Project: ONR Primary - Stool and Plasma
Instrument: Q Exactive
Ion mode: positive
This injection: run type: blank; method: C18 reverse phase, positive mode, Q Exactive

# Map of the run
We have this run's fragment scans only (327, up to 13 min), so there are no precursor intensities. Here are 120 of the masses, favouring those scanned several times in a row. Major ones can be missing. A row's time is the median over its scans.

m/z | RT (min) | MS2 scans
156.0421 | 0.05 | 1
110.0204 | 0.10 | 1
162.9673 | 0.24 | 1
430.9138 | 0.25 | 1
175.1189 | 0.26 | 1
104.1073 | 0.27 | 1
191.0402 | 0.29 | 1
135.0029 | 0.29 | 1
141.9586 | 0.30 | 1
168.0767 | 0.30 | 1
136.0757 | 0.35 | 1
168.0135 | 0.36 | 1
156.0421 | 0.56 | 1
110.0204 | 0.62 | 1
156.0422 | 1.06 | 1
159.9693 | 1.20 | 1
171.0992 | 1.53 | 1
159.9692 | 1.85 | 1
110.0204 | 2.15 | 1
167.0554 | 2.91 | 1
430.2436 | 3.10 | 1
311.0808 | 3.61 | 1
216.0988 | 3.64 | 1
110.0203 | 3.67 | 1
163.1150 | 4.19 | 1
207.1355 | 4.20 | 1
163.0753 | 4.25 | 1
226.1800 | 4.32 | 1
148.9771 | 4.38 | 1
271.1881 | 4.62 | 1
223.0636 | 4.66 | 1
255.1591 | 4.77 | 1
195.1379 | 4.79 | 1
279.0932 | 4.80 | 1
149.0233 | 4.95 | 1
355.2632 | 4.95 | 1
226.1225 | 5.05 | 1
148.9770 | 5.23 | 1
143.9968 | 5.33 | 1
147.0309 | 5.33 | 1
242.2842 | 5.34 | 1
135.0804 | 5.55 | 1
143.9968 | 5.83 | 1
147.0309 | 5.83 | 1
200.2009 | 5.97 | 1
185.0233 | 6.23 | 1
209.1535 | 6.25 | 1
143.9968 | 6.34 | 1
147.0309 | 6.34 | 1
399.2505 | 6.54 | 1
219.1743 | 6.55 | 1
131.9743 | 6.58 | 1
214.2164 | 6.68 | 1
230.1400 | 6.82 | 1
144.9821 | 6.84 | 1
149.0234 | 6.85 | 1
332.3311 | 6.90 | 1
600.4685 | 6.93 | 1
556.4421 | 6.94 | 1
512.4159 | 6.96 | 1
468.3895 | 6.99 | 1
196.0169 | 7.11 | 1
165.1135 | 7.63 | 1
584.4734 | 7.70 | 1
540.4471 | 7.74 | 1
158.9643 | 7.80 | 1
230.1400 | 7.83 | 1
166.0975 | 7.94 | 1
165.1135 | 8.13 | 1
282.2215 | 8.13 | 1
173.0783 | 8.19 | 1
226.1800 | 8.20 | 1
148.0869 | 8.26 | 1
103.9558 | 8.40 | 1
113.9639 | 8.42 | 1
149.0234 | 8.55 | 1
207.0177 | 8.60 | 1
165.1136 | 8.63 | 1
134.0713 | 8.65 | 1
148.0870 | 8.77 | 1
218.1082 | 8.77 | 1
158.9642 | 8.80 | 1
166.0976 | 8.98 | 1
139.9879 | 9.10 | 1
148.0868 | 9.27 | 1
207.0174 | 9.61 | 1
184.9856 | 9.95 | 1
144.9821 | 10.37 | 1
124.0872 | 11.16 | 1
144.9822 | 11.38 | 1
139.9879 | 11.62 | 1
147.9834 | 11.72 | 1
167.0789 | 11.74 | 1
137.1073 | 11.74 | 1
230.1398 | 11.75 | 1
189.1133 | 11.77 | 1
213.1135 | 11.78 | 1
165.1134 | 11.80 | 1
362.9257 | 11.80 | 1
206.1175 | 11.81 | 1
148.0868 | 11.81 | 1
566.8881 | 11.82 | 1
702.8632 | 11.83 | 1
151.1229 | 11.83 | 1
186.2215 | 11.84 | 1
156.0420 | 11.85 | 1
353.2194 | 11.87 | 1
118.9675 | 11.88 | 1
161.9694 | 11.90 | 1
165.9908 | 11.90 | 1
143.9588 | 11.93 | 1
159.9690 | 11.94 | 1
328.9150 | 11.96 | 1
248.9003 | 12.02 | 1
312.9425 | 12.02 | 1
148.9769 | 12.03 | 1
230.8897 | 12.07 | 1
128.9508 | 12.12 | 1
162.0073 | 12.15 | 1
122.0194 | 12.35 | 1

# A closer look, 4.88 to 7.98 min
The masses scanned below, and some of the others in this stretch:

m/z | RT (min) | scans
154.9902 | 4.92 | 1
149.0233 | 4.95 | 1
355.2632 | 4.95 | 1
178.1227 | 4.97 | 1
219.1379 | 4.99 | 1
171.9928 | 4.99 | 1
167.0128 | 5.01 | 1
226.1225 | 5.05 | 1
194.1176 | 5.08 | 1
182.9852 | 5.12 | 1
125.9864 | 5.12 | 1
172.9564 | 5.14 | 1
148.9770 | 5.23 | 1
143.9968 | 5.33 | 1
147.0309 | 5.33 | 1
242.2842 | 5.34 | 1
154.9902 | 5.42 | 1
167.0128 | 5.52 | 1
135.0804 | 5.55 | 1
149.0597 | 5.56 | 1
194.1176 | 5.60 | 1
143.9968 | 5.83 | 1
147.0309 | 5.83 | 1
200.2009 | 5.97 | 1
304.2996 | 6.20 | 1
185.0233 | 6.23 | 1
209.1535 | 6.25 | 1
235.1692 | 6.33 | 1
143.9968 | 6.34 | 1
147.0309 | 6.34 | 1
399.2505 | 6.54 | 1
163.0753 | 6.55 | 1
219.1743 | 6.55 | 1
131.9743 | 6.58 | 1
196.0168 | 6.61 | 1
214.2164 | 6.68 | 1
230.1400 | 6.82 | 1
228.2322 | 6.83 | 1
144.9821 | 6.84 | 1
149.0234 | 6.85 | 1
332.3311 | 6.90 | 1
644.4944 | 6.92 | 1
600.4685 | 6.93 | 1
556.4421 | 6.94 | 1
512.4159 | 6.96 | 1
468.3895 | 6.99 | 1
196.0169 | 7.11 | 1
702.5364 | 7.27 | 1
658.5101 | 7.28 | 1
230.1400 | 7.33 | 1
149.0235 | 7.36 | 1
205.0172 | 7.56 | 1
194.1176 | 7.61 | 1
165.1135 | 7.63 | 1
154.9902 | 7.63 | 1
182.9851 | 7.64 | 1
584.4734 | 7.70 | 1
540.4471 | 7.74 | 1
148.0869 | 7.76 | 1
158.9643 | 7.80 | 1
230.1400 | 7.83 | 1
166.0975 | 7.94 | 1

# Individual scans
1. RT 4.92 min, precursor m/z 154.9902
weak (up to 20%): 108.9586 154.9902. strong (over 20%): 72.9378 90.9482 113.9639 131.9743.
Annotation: Reads as inorganic or metal-containing ion.

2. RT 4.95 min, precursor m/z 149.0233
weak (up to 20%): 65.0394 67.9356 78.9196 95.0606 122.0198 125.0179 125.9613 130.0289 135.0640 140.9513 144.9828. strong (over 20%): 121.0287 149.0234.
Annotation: The ion is C8H5O3+. This scan alone may not settle the call.

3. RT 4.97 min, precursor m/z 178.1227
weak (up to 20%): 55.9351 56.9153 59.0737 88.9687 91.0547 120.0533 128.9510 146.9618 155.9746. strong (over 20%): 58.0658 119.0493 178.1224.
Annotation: [M]+ of C11H16NO; a weak lead is trimethyl(phenacyl)azanium, C[N+](C)(C)CC(=O)c1ccccc1 or something close to it.
Peaks:
178.1224 = precursor
119.0493 = C8H7O+
91.0547 = C7H7+
58.0658 = C3H8N+
Chance of each structure for C11H16NO [M]+:
trimethyl(phenacyl)azanium, C[N+](C)(C)CC(=O)c1ccccc1 0.44
other 0.56

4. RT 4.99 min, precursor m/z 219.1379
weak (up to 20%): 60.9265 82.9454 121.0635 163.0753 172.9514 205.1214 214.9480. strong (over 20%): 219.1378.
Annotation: The ion is C14H19O2+.

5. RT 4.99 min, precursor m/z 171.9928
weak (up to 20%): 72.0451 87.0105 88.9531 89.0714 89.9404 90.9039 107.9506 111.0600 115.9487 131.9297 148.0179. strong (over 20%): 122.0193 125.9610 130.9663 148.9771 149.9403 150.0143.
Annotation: Reads as inorganic or metal-containing ion.

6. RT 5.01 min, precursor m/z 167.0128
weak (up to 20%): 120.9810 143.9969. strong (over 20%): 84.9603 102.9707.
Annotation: Reads as inorganic or metal-containing ion.

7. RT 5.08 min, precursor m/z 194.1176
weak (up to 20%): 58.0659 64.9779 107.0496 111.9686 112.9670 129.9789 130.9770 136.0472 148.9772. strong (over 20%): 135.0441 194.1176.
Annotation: The ion is C11H16NO2+. This scan alone may not settle the call.
Peaks:
194.1176 = precursor
135.0441 = C8H7O2+
107.0496 = C7H7O+
58.0659 = C3H8N+
Chance of each structure for C11H16NO2 [M]+:
(4-carboxyphenyl)methyl-trimethylazanium, C[N+](C)(C)Cc1ccc(C(=O)O)cc1 0.47
other 0.53

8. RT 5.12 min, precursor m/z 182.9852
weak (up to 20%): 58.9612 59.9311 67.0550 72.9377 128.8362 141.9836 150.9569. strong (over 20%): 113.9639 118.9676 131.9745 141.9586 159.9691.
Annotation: Reads as inorganic or metal-containing ion.

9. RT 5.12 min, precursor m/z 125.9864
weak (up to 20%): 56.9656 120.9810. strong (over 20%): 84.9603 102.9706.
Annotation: Likely calcium adduct ion: CaC3H4NO2+.

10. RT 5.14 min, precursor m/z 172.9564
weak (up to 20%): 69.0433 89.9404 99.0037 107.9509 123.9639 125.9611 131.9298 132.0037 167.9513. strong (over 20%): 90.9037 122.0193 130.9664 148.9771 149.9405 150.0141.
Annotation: Reads as inorganic or metal-containing ion.

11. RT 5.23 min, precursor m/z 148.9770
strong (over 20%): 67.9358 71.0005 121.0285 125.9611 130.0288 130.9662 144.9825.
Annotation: Reads as inorganic or metal-containing ion. This scan alone may not settle the call.

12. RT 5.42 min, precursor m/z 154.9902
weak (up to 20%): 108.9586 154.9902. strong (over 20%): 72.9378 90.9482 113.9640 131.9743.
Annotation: Reads as inorganic or metal-containing ion.

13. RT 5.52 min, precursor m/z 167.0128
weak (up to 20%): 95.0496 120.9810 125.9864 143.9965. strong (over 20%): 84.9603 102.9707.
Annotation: Reads as inorganic or metal-containing ion.

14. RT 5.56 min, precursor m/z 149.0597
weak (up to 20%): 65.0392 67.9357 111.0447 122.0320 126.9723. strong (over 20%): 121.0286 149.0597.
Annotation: Tentative composition C9H9O2+.
Peaks:
149.0597 = precursor
121.0286 = C7H5O2+
111.0447 = C6H7O2+
65.0392 = C5H5+
Chance of each structure for C9H10O3 [M+H-H2O]+:
4-ethoxybenzoic acid, CCOc1ccc(C(=O)O)cc1 0.24
other 0.76

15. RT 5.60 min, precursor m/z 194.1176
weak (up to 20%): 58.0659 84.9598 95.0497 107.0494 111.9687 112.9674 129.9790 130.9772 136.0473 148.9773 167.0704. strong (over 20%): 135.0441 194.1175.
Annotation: The ion is C11H16NO2+. This scan alone may not settle the call.
Peaks:
194.1175 = precursor
135.0441 = C8H7O2+
95.0497 = C6H7O+
58.0659 = C3H8N+

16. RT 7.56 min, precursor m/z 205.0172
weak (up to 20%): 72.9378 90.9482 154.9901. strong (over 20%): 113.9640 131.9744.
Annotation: Reads as inorganic or metal-containing ion.

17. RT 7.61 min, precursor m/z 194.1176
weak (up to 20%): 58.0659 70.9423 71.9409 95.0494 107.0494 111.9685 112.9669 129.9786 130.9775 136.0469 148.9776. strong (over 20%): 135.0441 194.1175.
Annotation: Tentatively (4-carboxyphenyl)methyl-trimethylazanium, C[N+](C)(C)Cc1ccc(C(=O)O)cc1 (C11H16NO2, [M]+).
Peaks:
194.1175 = precursor
135.0441 = C8H7O2+
58.0659 = C3H8N+
Chance of each structure for C11H16NO2 [M]+:
(4-carboxyphenyl)methyl-trimethylazanium, C[N+](C)(C)Cc1ccc(C(=O)O)cc1 0.52
other 0.48

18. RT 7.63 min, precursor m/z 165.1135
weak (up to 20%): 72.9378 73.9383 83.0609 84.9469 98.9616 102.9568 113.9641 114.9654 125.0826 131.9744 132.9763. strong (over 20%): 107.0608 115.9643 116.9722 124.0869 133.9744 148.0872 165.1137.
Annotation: Tentative composition C8H13N4+. Some main peaks are unassigned, so the spectrum may be mixed.

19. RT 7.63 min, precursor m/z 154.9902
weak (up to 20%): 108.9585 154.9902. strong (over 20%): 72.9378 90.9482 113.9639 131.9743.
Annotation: Reads as inorganic or metal-containing ion.

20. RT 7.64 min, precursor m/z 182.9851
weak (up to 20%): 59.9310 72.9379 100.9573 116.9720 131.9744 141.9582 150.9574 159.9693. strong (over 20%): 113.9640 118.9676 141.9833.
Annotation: Reads as inorganic or metal-containing ion.

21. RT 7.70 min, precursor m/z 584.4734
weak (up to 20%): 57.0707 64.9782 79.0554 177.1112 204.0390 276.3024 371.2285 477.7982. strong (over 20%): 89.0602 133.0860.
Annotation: [M+NH4]+ of C30H62O9; a weak lead is CCCCCCCCCCCCCCOCCOCCOCCOCCOCCOCCOCCOCCO or something close to it. Class: Organooxygen compounds.
Peaks:
371.2285 = C16H35O9+
133.0860 = C6H13O3+
89.0602 = C4H9O2+
57.0707 = C4H9+

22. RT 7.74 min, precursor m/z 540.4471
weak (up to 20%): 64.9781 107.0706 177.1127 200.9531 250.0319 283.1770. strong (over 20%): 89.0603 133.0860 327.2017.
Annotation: [M+NH4]+ of C28H58O8; a weak lead is CCCCCCCCCCCCCCOCCOCCOCCOCCOCCOCCOCCO or something close to it. Class: Organooxygen compounds.
Peaks:
327.2017 = C14H31O8+

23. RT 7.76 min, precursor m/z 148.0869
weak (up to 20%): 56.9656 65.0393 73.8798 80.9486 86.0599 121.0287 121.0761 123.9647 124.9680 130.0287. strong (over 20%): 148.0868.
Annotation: Tentative composition C8H10N3+.

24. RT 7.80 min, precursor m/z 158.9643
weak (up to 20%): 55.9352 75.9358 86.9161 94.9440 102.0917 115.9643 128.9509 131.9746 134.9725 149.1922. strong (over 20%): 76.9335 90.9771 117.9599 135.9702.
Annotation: Reads as salt cluster ion.

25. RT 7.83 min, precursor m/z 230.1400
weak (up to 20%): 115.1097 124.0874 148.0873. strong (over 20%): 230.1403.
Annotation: Tentative composition C12H16N5+.
Peaks:
230.1403 = precursor
148.0873 = C8H10N3+
124.0874 = C6H10N3+

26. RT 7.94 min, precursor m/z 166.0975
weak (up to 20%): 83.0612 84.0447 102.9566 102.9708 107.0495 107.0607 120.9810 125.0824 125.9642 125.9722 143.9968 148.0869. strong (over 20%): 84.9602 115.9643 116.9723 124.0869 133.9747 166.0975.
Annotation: Tentative composition C8H12N3O+. Some main peaks are unassigned, so the spectrum may be mixed.

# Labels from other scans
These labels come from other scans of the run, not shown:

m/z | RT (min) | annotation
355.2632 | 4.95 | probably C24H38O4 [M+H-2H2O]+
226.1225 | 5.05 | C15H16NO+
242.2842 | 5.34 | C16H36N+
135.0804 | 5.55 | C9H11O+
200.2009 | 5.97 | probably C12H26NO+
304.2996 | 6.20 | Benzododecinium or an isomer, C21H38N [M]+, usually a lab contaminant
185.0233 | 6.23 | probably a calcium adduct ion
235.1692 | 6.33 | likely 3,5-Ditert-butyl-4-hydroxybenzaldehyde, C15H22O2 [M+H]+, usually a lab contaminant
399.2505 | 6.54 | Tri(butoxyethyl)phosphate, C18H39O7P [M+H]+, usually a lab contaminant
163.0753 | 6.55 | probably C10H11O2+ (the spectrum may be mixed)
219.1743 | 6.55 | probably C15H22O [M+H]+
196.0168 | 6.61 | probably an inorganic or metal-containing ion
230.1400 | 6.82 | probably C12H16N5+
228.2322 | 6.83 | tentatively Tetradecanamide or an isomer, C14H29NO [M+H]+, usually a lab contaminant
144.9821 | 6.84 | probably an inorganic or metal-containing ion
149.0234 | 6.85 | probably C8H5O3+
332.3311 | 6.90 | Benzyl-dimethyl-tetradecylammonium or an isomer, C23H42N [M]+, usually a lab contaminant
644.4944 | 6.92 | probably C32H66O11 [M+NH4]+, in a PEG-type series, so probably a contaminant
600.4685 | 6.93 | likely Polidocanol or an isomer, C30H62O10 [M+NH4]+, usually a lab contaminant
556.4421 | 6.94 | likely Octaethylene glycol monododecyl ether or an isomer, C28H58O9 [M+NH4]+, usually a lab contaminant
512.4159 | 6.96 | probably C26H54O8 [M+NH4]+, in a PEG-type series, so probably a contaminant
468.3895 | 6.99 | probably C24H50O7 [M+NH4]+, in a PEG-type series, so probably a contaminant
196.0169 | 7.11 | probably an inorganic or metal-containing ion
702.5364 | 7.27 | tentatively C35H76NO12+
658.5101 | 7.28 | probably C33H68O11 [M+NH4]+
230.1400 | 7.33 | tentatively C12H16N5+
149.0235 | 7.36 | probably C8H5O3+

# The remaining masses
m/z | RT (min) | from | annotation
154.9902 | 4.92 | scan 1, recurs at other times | probably an inorganic or metal-containing ion (perhaps background, or a peak's tail)
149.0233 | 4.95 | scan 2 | probably C8H5O3+
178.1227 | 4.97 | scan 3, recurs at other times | tentatively trimethyl(phenacyl)azanium or an isomer, C11H16NO [M]+ (perhaps background, or a peak's tail)
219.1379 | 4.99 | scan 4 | probably C14H19O2+
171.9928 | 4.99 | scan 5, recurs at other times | probably an inorganic or metal-containing ion (perhaps background, or a peak's tail)
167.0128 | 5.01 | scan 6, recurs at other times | probably an inorganic or metal-containing ion (perhaps background, or a peak's tail)
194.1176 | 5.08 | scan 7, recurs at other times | probably C11H16NO2+ (perhaps background, or a peak's tail)
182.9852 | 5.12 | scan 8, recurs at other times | probably an inorganic or metal-containing ion (perhaps background, or a peak's tail)
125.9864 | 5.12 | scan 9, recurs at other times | probably a calcium adduct ion (perhaps background, or a peak's tail)
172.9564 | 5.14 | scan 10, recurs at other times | probably an inorganic or metal-containing ion (perhaps background, or a peak's tail)
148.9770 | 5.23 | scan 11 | probably an inorganic or metal-containing ion
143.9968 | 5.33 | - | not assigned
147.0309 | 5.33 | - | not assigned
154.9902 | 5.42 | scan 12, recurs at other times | probably an inorganic or metal-containing ion (perhaps background, or a peak's tail)
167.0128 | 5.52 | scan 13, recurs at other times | probably an inorganic or metal-containing ion (perhaps background, or a peak's tail)
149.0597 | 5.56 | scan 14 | tentatively C9H9O2+
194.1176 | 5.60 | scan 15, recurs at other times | probably C11H16NO2+ (perhaps background, or a peak's tail)
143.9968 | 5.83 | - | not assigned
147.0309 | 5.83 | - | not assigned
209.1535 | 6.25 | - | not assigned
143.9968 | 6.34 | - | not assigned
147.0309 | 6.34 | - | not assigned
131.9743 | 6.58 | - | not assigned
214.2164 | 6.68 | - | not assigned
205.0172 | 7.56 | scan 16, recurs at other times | probably an inorganic or metal-containing ion (perhaps background, or a peak's tail)
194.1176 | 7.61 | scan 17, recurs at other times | tentatively (4-carboxyphenyl)methyl-trimethylazanium, C11H16NO2 [M]+, usually a lab contaminant (perhaps background, or a peak's tail)
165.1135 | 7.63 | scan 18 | tentatively C8H13N4+ (the spectrum may be mixed)
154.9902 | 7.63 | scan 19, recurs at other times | probably an inorganic or metal-containing ion (perhaps background, or a peak's tail)
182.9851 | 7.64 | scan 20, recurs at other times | probably an inorganic or metal-containing ion (perhaps background, or a peak's tail)
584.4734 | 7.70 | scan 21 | tentatively CCCCCCCCCCCCCCOCCOCCOCCOCCOCCOCCOCCOCCO or an isomer, C30H62O9 [M+NH4]+, usually a lab contaminant
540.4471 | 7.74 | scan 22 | tentatively CCCCCCCCCCCCCCOCCOCCOCCOCCOCCOCCOCCO or an isomer, C28H58O8 [M+NH4]+, usually a lab contaminant
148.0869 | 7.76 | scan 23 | tentatively C8H10N3+
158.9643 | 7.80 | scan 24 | probably a salt cluster ion
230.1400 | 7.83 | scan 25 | tentatively C12H16N5+
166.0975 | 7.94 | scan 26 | tentatively C8H12N3O+ (the spectrum may be mixed)